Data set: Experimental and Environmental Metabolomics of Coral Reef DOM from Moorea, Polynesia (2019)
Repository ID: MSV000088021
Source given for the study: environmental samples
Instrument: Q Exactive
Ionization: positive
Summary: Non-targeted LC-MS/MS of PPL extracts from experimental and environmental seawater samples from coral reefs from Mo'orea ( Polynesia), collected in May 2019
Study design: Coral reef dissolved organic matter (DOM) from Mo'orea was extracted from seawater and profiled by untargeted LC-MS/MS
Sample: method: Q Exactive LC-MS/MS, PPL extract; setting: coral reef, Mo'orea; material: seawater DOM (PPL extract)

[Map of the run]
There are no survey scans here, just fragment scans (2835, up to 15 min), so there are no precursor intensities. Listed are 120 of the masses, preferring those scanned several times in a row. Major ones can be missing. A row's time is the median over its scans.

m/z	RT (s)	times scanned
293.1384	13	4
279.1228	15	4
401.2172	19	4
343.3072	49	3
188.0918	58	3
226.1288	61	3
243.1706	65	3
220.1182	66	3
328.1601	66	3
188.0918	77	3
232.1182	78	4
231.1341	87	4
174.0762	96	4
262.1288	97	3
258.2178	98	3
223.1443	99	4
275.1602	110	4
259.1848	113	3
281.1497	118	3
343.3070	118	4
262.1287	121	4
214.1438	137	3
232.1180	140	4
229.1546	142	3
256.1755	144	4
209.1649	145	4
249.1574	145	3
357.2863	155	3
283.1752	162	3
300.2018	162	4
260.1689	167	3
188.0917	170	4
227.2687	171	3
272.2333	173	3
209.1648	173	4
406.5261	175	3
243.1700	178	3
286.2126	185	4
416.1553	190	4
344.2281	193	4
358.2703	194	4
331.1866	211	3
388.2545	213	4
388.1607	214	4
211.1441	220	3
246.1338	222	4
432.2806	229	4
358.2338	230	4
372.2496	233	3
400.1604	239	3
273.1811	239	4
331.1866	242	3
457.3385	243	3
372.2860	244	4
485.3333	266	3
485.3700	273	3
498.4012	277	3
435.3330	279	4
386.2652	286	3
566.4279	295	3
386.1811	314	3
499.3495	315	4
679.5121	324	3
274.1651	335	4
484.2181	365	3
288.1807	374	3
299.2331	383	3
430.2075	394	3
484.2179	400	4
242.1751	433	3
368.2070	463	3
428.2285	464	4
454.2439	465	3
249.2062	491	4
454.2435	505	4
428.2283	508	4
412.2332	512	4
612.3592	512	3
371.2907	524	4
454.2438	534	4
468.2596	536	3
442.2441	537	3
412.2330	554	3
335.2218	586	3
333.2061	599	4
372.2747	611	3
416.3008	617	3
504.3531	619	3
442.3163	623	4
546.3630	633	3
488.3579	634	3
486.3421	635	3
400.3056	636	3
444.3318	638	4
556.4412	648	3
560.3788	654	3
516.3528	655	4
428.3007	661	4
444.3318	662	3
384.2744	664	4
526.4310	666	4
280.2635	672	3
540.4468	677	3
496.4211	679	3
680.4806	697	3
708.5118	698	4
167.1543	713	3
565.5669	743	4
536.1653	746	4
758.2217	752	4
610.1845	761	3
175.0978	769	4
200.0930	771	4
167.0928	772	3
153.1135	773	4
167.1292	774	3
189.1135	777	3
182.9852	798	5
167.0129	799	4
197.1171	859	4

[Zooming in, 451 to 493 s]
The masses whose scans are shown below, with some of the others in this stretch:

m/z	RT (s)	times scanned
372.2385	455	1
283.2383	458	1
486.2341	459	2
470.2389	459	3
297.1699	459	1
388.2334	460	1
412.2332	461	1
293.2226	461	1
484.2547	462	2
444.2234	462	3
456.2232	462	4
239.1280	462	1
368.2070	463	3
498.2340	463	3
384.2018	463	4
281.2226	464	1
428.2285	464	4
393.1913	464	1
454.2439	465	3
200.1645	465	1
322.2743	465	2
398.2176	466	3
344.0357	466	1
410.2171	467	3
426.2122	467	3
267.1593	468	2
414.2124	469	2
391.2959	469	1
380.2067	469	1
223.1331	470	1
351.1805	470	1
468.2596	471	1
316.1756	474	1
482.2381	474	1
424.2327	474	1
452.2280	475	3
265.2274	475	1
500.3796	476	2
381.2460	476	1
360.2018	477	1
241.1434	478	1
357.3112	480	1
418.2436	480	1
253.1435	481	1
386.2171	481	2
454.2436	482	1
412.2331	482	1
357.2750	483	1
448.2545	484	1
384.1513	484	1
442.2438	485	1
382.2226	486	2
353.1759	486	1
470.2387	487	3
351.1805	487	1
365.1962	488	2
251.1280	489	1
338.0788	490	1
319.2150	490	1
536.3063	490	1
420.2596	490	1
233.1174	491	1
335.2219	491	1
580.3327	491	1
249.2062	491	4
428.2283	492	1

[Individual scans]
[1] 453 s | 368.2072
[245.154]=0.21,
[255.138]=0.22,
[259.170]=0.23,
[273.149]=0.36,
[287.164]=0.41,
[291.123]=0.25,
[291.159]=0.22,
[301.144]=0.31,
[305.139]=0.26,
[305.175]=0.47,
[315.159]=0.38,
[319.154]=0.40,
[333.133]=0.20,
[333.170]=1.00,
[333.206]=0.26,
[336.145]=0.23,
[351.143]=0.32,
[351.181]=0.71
Ion C19H30NO6+, likely [M+NH4]+ of C19H26O6; structure open.
Assigned peaks: 245.154: C16H21O2+ | 255.138: C17H19O2+ | 259.170: C17H23O2+ | 273.149: C17H21O3+ | 287.164: C18H23O3+ | 291.123: C16H19O5+ | 291.159: C17H23O4+ loss of C2H7NO2 | 301.144: C18H21O4+ | 305.139: C17H21O5+ | 305.175: C18H25O4+ loss of CH5NO2 | 315.159: C19H23O4+ loss of 2 H2O + NH3 | 319.154: C18H23O5+ | 333.170: C19H25O5+ loss of H2O + NH3 | 351.181: C19H27O6+ loss of NH3

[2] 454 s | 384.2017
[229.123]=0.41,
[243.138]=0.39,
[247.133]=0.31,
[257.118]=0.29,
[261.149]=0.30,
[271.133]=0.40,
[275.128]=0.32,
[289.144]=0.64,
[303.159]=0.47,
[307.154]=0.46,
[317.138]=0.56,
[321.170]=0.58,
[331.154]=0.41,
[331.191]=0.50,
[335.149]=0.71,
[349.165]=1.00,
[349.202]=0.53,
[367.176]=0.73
Ion C19H30NO7+, likely [M+NH4]+ of C19H26O7; structure open.
Assigned peaks: 243.138: C16H19O2+ | 247.133: C15H19O3+ | 257.118: C16H17O3+ | 261.149: C16H21O3+ | 271.133: C17H19O3+ | 275.128: C16H19O4+ | 289.144: C17H21O4+ | 303.159: C18H23O4+ | 307.154: C17H23O5+ loss of C2H7NO2 | 317.138: C18H21O5+ | 321.170: C18H25O5+ loss of CH5NO2 | 331.154: C19H23O5+ loss of 2 H2O + NH3 | 335.149: C18H23O6+ | 349.165: C19H25O6+ loss of H2O + NH3 | 367.176: C19H27O7+ loss of NH3

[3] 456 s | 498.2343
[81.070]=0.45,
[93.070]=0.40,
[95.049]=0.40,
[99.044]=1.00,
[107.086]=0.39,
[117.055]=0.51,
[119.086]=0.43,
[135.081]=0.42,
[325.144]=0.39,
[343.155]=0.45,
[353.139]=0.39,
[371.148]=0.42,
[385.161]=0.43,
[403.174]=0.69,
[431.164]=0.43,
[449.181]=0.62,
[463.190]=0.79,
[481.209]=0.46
The ion is C24H36NO10+.
Assigned peaks: 81.070: C6H9+ | 93.070: C7H9+ | 95.049: C6H7O+ | 99.044: C5H7O2+ | 107.086: C8H11+ | 117.055: C5H9O3+ | 119.086: C9H11+ | 135.081: C9H11O+ | 353.139: C21H21O5+ | 371.148: C21H23O6+ | 403.174: C22H27O7+ | 449.181: C23H29O9+

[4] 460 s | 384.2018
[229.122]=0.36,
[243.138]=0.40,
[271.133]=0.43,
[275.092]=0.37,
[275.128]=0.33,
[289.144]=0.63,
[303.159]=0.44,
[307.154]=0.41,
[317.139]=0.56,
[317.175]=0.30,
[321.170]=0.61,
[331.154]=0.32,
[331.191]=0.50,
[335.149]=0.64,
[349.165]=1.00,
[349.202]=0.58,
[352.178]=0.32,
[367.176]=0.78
The ion is C19H30NO7+.
Assigned peaks: 243.138: C16H19O2+ | 271.133: C17H19O3+ | 275.128: C16H19O4+ | 289.144: C17H21O4+ | 303.159: C18H23O4+ | 307.154: C17H23O5+ loss of C2H7NO2 | 317.139: C18H21O5+ | 321.170: C18H25O5+ loss of CH5NO2 | 331.154: C19H23O5+ loss of 2 H2O + NH3 | 335.149: C18H23O6+ | 349.165: C19H25O6+ loss of H2O + NH3 | 367.176: C19H27O7+ loss of NH3

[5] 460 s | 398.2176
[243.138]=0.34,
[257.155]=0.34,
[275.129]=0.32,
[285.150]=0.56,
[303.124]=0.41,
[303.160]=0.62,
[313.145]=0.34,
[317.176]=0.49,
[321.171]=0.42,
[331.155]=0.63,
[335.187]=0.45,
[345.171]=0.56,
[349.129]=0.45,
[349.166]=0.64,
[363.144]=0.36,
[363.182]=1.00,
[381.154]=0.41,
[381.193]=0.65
Ion C20H32NO7+, likely [M+NH4]+ of C20H28O7; structure open.
Assigned peaks: 257.155: C17H21O2+ | 285.150: C18H21O3+ | 303.160: C18H23O4+ | 313.145: C19H21O4+ | 317.176: C19H25O4+ | 331.155: C19H23O5+ | 335.187: C19H27O5+ loss of CH5NO2 | 345.171: C20H25O5+ loss of 2 H2O + NH3 | 363.182: C20H27O6+ loss of H2O + NH3

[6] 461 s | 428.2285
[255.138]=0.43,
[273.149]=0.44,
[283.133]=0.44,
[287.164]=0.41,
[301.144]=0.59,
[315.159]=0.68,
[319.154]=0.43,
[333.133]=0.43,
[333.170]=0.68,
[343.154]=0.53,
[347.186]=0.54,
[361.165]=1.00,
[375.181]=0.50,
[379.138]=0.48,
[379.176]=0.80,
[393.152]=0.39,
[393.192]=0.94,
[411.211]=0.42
Ion C21H34NO8+, likely [M+NH4]+ of C21H30O8; structure open.
Assigned peaks: 283.133: C18H19O3+ | 287.164: C18H23O3+ | 301.144: C18H21O4+ | 315.159: C19H23O4+ | 319.154: C18H23O5+ | 333.133: C18H21O6+ | 333.170: C19H25O5+ | 343.154: C20H23O5+ | 347.186: C20H27O5+ | 361.165: C20H25O6+ | 375.181: C21H27O6+ loss of 2 H2O + NH3 | 379.176: C20H27O7+ | 393.192: C21H29O7+ loss of H2O + NH3

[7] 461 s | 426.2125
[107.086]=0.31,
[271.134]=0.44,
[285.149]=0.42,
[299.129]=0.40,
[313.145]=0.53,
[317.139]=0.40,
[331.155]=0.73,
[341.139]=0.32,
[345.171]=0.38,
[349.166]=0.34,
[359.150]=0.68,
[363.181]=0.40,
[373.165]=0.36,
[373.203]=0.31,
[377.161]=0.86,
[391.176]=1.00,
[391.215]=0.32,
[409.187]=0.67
Ion C21H32NO8+, likely [M+NH4]+ of C21H28O8; structure open.
Assigned peaks: 107.086: C8H11+ | 285.149: C18H21O3+ | 299.129: C18H19O4+ | 313.145: C19H21O4+ | 317.139: C18H21O5+ | 331.155: C19H23O5+ | 341.139: C20H21O5+ | 345.171: C20H25O5+ | 349.166: C19H25O6+ loss of C2H7NO2 | 359.150: C20H23O6+ | 363.181: C20H27O6+ loss of CH5NO2 | 373.165: C21H25O6+ loss of 2 H2O + NH3 | 377.161: C20H25O7+ | 391.176: C21H27O7+ loss of H2O + NH3 | 409.187: C21H29O8+ loss of NH3

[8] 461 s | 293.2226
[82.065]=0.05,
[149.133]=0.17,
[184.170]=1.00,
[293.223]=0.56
The ion is C17H29N2O2+.
Assigned peaks: 82.065: C5H8N+ | 149.133: C11H17+ | 184.170: C11H22NO+ | 293.223: C17H29N2O2+ (precursor)

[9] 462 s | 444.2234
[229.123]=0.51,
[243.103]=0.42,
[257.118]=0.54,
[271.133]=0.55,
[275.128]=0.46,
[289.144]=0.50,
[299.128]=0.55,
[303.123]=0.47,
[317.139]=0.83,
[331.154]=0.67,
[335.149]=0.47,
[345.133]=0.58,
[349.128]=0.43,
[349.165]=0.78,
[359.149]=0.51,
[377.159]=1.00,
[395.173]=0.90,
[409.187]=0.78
Ion C21H34NO9+, likely [M+NH4]+ of C21H30O9; structure open.
Assigned peaks: 229.123: C15H17O2+ | 243.103: C15H15O3+ | 299.128: C18H19O4+ | 317.139: C18H21O5+ | 331.154: C19H23O5+ | 335.149: C18H23O6+ | 345.133: C19H21O6+ | 349.128: C18H21O7+ | 349.165: C19H25O6+ | 359.149: C20H23O6+ | 377.159: C20H25O7+ | 409.187: C21H29O8+ loss of H2O + NH3

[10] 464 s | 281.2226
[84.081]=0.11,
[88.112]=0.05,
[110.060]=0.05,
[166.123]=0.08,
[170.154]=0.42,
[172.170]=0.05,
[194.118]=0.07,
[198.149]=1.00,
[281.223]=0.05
The ion is C16H29N2O2+.
Assigned peaks: 84.081: C5H10N+ | 88.112: C5H14N+ | 110.060: C6H8NO+ | 166.123: C10H16NO+ | 170.154: C10H20NO+ | 172.170: C10H22NO+ | 194.118: C11H16NO2+ loss of C5H13N | 198.149: C11H20NO2+ loss of C5H9N | 281.223: C16H29N2O2+ (precursor)

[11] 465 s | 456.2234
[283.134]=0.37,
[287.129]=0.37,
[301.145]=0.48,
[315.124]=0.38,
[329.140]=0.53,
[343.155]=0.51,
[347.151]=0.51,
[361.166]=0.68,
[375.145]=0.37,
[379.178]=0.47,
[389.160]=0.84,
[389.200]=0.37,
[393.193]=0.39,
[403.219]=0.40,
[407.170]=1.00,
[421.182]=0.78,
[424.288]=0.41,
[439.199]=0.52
The ion is C22H34NO9+.
Assigned peaks: 329.140: C19H21O5+ | 343.155: C20H23O5+ | 361.166: C20H25O6+ | 375.145: C20H23O7+ | 389.160: C21H25O7+ | 403.219: C19H33NO8+• | 407.170: C21H27O8+

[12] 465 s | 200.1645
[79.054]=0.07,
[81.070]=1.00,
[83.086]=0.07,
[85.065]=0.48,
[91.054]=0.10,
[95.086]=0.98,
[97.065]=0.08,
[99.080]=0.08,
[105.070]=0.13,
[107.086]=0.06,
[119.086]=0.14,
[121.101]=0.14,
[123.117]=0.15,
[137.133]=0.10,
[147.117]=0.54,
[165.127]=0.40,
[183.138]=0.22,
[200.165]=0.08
The ion is C11H22NO2+.
Assigned peaks: 79.054: C6H7+ | 81.070: C6H9+ | 83.086: C6H11+ | 85.065: C5H9O+ | 91.054: C7H7+ | 95.086: C7H11+ | 97.065: C6H9O+ | 99.080: C6H11O+ | 105.070: C8H9+ | 107.086: C8H11+ | 119.086: C9H11+ | 121.101: C9H13+ | 123.117: C9H15+ loss of C2H7NO2 | 137.133: C10H17+ loss of CH5NO2 | 147.117: C11H15+ loss of 2 H2O + NH3 | 165.127: C11H17O+ loss of H2O + NH3 | 183.138: C11H19O2+ loss of NH3 | 200.165: C11H22NO2+ (precursor)

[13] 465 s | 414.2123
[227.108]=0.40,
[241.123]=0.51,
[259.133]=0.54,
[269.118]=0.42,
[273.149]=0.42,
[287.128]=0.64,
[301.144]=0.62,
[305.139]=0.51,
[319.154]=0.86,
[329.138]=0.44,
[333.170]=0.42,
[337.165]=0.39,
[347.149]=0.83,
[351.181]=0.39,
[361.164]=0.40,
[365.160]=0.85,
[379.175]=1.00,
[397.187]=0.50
Ion C20H32NO8+, likely [M+NH4]+ of C20H28O8; structure open.
Assigned peaks: 227.108: C15H15O2+ | 269.118: C17H17O3+ | 273.149: C17H21O3+ | 287.128: C17H19O4+ | 301.144: C18H21O4+ | 305.139: C17H21O5+ | 319.154: C18H23O5+ | 329.138: C19H21O5+ | 333.170: C19H25O5+ | 337.165: C18H25O6+ loss of C2H7NO2 | 347.149: C19H23O6+ | 351.181: C19H27O6+ loss of CH5NO2 | 361.164: C20H25O6+ loss of 2 H2O + NH3 | 365.160: C19H25O7+ | 379.175: C20H27O7+ loss of H2O + NH3 | 397.187: C20H29O8+ loss of NH3

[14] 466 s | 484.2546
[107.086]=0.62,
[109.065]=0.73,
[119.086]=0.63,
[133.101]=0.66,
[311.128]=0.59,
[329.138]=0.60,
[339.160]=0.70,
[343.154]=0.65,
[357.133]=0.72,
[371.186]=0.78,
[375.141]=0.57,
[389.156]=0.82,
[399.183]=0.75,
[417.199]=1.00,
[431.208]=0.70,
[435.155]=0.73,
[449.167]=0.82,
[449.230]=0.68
The ion is C24H38NO9+.
Assigned peaks: 107.086: C8H11+ | 109.065: C7H9O+ | 119.086: C9H11+ | 133.101: C10H13+ | 339.160: C21H23O4+ | 371.186: C22H27O5+ | 417.199: C19H31NO9+• | 431.208: C24H31O7+ loss of 2 H2O + NH3

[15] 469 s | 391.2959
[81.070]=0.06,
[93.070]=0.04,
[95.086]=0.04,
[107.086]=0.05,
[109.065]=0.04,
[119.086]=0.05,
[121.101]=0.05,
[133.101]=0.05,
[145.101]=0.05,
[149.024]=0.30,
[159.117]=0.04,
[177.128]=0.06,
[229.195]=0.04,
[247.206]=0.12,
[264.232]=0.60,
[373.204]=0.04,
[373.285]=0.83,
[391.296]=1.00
The ion is C23H39N2O3+.
Assigned peaks: 81.070: C6H9+ | 93.070: C7H9+ | 95.086: C7H11+ | 107.086: C8H11+ | 109.065: C7H9O+ | 119.086: C9H11+ | 121.101: C9H13+ | 133.101: C10H13+ | 145.101: C11H13+ | 149.024: C8H5O3+ | 159.117: C12H15+ | 177.128: C12H17O+ | 229.195: C17H25+ | 247.206: C17H27O+ | 264.232: C17H30NO+ | 373.285: C23H37N2O2+ loss of H2O | 391.296: C23H39N2O3+ (precursor)

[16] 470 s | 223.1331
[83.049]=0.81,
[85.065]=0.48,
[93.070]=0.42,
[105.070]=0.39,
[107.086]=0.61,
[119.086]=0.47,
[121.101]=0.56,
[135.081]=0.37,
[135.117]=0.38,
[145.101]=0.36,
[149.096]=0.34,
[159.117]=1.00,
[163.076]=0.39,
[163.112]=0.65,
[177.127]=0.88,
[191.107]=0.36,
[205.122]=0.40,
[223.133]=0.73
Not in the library, but it fragments like Eremofortin B (CC(C)=C1CC2(C)C(=CC1=O)C1OC1C(O)C2C) offset by -26.0157 = -C2H2. So [M+H]+ of C13H18O3. The link is tentative.
Assigned peaks: 83.049: C5H7O+ | 93.070: C7H9+ | 105.070: C8H9+ | 107.086: C8H11+ | 119.086: C9H11+ | 121.101: C9H13+ | 135.081: C9H11O+ loss of C4H8O2 | 135.117: C10H15+ loss of C3H4O3 | 145.101: C11H13+ loss of C2H6O3 | 149.096: C10H13O+ loss of C3H6O2 | 159.117: C12H15+ loss of CH2O2 + H2O | 163.076: C10H11O2+ loss of C3H8O | 163.112: C11H15O+ loss of C2H4O2 | 177.127: C12H17O+ loss of CH2O2 | 191.107: C12H15O2+ loss of CH4O | 205.122: C13H17O2+ loss of H2O | 223.133: C13H19O3+ (precursor)

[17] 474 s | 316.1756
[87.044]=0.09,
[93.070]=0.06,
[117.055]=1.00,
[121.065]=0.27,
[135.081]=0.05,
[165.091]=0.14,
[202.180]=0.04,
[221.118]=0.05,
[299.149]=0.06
[M+NH4]+ of C15H22O6; a weak lead is methyl 2-[2-[2-(2-phenoxyethoxy)ethoxy]ethoxy]acetate, COC(=O)COCCOCCOCCOc1ccccc1 or something close to it.
Assigned peaks: 87.044: C4H7O2+ | 93.070: C7H9+ | 117.055: C5H9O3+ | 121.065: C8H9O+ | 135.081: C9H11O+ | 165.091: C10H13O2+ | 202.180: C11H24NO2+ | 221.118: C13H17O3+ | 299.149: C15H23O6+ loss of NH3
Ranked candidates for C15H22O6 [M+NH4]+: methyl 2-[2-[2-(2-phenoxyethoxy)ethoxy]ethoxy]acetate, COC(=O)COCCOCCOCCOc1ccccc1: 0.43 | not listed: 0.57

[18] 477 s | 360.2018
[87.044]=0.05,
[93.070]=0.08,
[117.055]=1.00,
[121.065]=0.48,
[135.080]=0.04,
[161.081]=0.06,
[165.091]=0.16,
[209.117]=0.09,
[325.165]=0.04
Likely COC(=O)COCCOCCOCCOCCOc1ccccc1 (C17H26O7, [M+NH4]+). Likely class: Phenol ethers.
Assigned peaks: 87.044: C4H7O2+ | 93.070: C7H9+ | 117.055: C5H9O3+ (*CCOCC(=O)OC) | 121.065: C8H9O+ (*CCOc1ccccc1) | 135.080: C9H11O+ | 161.081: C7H13O4+ (*CCOCCOCC(=O)OC) | 165.091: C10H13O2+ (*CCOCCOc1ccccc1) | 209.117: C12H17O3+ (*CCOCCOCCOc1ccccc1) | 325.165: C17H25O6+ loss of H2O + NH3
Ranked candidates for C17H26O7 [M+NH4]+: COC(=O)COCCOCCOCCOCCOc1ccccc1: 0.71 | not listed: 0.29

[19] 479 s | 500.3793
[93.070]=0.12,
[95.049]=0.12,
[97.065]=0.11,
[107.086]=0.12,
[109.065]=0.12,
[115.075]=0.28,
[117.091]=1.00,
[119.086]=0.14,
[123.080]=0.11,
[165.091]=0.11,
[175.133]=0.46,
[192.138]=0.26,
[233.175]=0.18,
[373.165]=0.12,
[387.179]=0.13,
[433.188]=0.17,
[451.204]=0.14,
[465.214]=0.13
The ion is C24H54NO9+. Likely class: Organooxygen compounds.
Assigned peaks: 93.070: C7H9+ | 95.049: C6H7O+ | 97.065: C6H9O+ | 107.086: C8H11+ | 109.065: C7H9O+ | 115.075: C6H11O2+ | 117.091: C6H13O2+ | 119.086: C9H11+ | 123.080: C8H11O+ | 165.091: C10H13O2+ | 175.133: C9H19O3+ | 192.138: C12H18NO+ | 233.175: C12H25O4+

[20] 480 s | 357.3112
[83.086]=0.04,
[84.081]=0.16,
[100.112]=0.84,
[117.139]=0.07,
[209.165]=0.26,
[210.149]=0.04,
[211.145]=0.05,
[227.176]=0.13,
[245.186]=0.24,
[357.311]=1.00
Ion C20H41N2O3+, likely [M+H]+ of C20H40N2O3; structure open. Likely class: Fatty Acyls.
Assigned peaks: 83.086: C6H11+ | 84.081: C5H10N+ | 100.112: C6H14N+ | 117.139: C6H17N2+ | 227.176: C12H23N2O2+ | 245.186: C12H25N2O3+ | 357.311: C20H41N2O3+ (precursor)

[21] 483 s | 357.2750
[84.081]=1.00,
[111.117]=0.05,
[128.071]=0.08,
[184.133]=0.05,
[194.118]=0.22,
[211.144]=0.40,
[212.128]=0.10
Tentative composition C19H37N2O4+.
Assigned peaks: 84.081: C5H10N+ | 111.117: C8H15+ | 128.071: C6H10NO2+ | 184.133: C10H18NO2+ | 194.118: C11H16NO2+ | 211.144: C11H19N2O2+ | 212.128: C11H18NO3+

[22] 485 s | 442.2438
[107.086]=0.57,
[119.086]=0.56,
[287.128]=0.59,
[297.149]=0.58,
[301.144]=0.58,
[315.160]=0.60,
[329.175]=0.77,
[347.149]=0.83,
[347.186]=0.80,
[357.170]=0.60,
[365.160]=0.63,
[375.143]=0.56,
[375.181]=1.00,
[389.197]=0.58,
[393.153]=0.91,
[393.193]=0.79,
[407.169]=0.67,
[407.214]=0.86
Ion C22H36NO8+, likely [M+NH4]+ of C22H32O8; structure open.
Assigned peaks: 107.086: C8H11+ | 119.086: C9H11+ | 297.149: C19H21O3+ | 315.160: C19H23O4+ | 329.175: C20H25O4+ | 347.149: C19H23O6+ | 347.186: C20H27O5+ | 357.170: C21H25O5+ | 365.160: C19H25O7+ | 375.181: C21H27O6+ | 389.197: C22H29O6+ loss of 2 H2O + NH3

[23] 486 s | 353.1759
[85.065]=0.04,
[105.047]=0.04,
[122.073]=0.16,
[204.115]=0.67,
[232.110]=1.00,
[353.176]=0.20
Ion C16H31Cl2N2O2+, likely [M+H]+ of C16H30Cl2N2O2; structure open.
Assigned peaks: 85.065: C5H9O+ | 105.047: C5H10Cl+ | 122.073: C5H13ClN+ | 204.115: C10H19ClNO+ | 232.110: C11H19ClNO2+ | 353.176: C16H31Cl2N2O2+ (precursor)
Ranked candidates for C16H30Cl2N2O2 [M+H]+: O=C(CCCCC(=O)NCCCCCCl)NCCCCCCl (in silico): 0.14 | not listed: 0.86

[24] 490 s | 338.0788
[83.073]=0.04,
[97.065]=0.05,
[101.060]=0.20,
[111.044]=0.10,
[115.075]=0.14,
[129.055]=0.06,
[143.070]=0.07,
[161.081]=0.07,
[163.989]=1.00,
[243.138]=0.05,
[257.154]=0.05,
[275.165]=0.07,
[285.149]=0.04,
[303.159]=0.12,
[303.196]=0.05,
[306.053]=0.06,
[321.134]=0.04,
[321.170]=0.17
Small ions: 143.070 C7H11O3+, 129.055 C6H9O3+, 115.075 C6H11O2+, 111.044 C6H7O2+, 101.060 C5H9O2+. Formula candidates: C16H17ClNO5+ 0.18. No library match.

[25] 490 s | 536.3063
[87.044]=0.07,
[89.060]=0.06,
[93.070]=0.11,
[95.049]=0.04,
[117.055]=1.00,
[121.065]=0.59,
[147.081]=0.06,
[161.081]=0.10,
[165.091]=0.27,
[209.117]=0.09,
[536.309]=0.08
[M+NH4]+ of C25H42O11; best candidate, uncertain: COC(=O)COCCOCCOCCOCCOCCOCCOCCOCCOc1ccccc1. Likely class: Phenol ethers.
Assigned peaks: 87.044: C4H7O2+ | 89.060: C4H9O2+ | 93.070: C7H9+ | 95.049: C6H7O+ | 117.055: C5H9O3+ | 121.065: C8H9O+ | 147.081: C10H11O+ | 161.081: C7H13O4+ | 165.091: C10H13O2+ | 209.117: C12H17O3+ | 536.309: C25H46NO11+ (precursor)
Ranked candidates for C25H42O11 [M+NH4]+: COC(=O)COCCOCCOCCOCCOCCOCCOCCOCCOc1ccccc1: 0.57 | O=C(O)CCOCCOCCOCCOCCOCCOCCOCCOCCOc1ccccc1: 0.08 | not listed: 0.35

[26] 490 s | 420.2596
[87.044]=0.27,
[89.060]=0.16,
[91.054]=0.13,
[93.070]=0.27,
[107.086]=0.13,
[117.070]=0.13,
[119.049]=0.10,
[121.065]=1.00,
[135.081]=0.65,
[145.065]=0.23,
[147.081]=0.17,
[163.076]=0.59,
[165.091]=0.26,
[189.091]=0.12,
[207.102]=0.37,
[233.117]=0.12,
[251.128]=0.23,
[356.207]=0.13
Tentative composition C20H38NO8+. This ion alone may not settle the call.
Assigned peaks: 87.044: C4H7O2+ | 89.060: C4H9O2+ | 91.054: C7H7+ | 93.070: C7H9+ | 107.086: C8H11+ | 117.070: C9H9+ | 119.049: C8H7O+ | 121.065: C8H9O+ | 135.081: C9H11O+ | 145.065: C10H9O+ | 147.081: C10H11O+ | 163.076: C10H11O2+ | 165.091: C10H13O2+ | 189.091: C12H13O2+ | 207.102: C12H15O3+ | 356.207: C18H30NO6+

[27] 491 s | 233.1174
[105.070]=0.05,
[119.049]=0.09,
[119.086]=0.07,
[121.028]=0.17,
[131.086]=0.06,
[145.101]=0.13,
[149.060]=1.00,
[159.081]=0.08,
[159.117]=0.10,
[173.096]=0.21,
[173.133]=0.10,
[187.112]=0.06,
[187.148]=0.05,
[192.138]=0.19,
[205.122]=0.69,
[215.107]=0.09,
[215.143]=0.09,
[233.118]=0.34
The ion is C14H17O3+.
Assigned peaks: 105.070: C8H9+ | 119.049: C8H7O+ | 119.086: C9H11+ | 121.028: C7H5O2+ | 131.086: C10H11+ | 145.101: C11H13+ loss of C3H4O3 | 149.060: C9H9O2+ loss of C5H8O | 159.081: C11H11O+ loss of C3H6O2 | 159.117: C12H15+ loss of C2H2O3 | 173.096: C12H13O+ loss of C2H4O2 | 187.112: C13H15O+ loss of CH2O2 | 205.122: C13H17O2+ loss of CO | 215.107: C14H15O2+ loss of H2O | 233.118: C14H17O3+ (precursor)

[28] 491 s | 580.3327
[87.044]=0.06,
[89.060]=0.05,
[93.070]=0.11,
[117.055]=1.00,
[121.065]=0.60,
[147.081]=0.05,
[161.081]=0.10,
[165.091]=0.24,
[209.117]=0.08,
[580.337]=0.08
[M+NH4]+ of C27H46O12; best candidate, uncertain: COC(=O)COCCOCCOCCOCCOCCOCCOCCOCCOCCOc1ccccc1. Likely class: Phenol ethers.
Assigned peaks: 87.044: C4H7O2+ | 89.060: C4H9O2+ | 93.070: C7H9+ | 117.055: C5H9O3+ | 121.065: C8H9O+ | 147.081: C10H11O+ | 161.081: C7H13O4+ | 165.091: C10H13O2+ | 209.117: C12H17O3+ | 580.337: C27H50NO12+ (precursor)
Ranked candidates for C27H46O12 [M+NH4]+: COC(=O)COCCOCCOCCOCCOCCOCCOCCOCCOCCOc1ccccc1: 0.57 | O=C(O)CCOCCOCCOCCOCCOCCOCCOCCOCCOCCOc1ccccc1: 0.06 | not listed: 0.37

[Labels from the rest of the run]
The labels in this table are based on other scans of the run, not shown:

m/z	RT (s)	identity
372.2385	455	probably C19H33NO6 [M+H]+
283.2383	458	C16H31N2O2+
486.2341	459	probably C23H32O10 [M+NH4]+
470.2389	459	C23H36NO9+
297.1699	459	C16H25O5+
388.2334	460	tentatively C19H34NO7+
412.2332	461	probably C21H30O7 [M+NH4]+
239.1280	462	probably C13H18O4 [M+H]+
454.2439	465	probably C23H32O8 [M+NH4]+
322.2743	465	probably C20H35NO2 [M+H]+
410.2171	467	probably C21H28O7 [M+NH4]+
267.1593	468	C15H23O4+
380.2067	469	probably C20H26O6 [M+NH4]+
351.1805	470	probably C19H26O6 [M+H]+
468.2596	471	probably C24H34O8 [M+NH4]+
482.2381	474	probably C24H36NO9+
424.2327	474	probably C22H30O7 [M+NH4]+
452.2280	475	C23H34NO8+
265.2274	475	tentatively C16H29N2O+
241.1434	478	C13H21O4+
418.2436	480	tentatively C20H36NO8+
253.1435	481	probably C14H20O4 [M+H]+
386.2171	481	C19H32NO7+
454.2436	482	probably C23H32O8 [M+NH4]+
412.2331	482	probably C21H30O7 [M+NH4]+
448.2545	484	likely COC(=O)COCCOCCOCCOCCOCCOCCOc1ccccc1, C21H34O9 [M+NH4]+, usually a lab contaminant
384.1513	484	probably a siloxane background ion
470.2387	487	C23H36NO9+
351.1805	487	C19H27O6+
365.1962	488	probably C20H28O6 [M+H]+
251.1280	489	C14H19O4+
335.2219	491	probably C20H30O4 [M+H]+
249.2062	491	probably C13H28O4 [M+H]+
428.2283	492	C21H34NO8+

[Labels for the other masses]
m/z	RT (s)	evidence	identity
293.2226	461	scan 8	C17H29N2O2+
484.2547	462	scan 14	C24H38NO9+
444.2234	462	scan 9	probably C21H30O9 [M+NH4]+
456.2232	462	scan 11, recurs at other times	C22H34NO9+ (perhaps background, or a peak's tail)
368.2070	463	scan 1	probably C19H26O6 [M+NH4]+
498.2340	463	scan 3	C24H36NO10+
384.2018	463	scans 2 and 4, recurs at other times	probably C19H26O7 [M+NH4]+ (perhaps background, or a peak's tail)
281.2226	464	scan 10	C16H29N2O2+
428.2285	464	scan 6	probably C21H30O8 [M+NH4]+
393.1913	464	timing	probably [M+H-H2O]+ of the molecule that gives 428.2285 (C21H30O8)
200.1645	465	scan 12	C11H22NO2+
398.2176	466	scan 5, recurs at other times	probably C20H28O7 [M+NH4]+ (perhaps background, or a peak's tail)
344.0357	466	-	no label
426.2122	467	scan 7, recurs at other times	probably C21H28O8 [M+NH4]+ (perhaps background, or a peak's tail)
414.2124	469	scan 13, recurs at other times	probably C20H28O8 [M+NH4]+ (perhaps background, or a peak's tail)
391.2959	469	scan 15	C23H39N2O3+
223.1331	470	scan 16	probably C13H18O3 [M+H]+
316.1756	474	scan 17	tentatively methyl 2-[2-[2-(2-phenoxyethoxy)ethoxy]ethoxy]acetate or an isomer, C15H22O6 [M+NH4]+, usually a lab contaminant
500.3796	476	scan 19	C24H54NO9+
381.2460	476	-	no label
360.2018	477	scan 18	likely COC(=O)COCCOCCOCCOCCOc1ccccc1, C17H26O7 [M+NH4]+, usually a lab contaminant
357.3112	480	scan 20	probably C20H40N2O3 [M+H]+
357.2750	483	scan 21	tentatively C19H37N2O4+
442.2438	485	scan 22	probably C22H32O8 [M+NH4]+
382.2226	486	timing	probably [M+NH4]+ of the molecule that gives 365.1962 (C20H28O6)
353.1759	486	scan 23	probably C16H30Cl2N2O2 [M+H]+
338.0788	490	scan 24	no label
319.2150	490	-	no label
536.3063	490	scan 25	tentatively COC(=O)COCCOCCOCCOCCOCCOCCOCCOCCOc1ccccc1, C25H42O11 [M+NH4]+, usually a lab contaminant
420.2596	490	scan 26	tentatively C20H38NO8+, in a PEG-type series, so probably a contaminant
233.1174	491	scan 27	C14H17O3+
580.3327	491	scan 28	tentatively COC(=O)COCCOCCOCCOCCOCCOCCOCCOCCOCCOc1ccccc1, C27H46O12 [M+NH4]+, usually a lab contaminant

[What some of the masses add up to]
- At 464 s, 2 masses probably come from one molecule, C21H30O8: 428.2285 [M+NH4]+ and 393.1913 [M+H-H2O]+.
- At 488 s, 2 masses probably come from one molecule, C20H28O6: 365.1962 [M+H]+ and 382.2226 [M+NH4]+.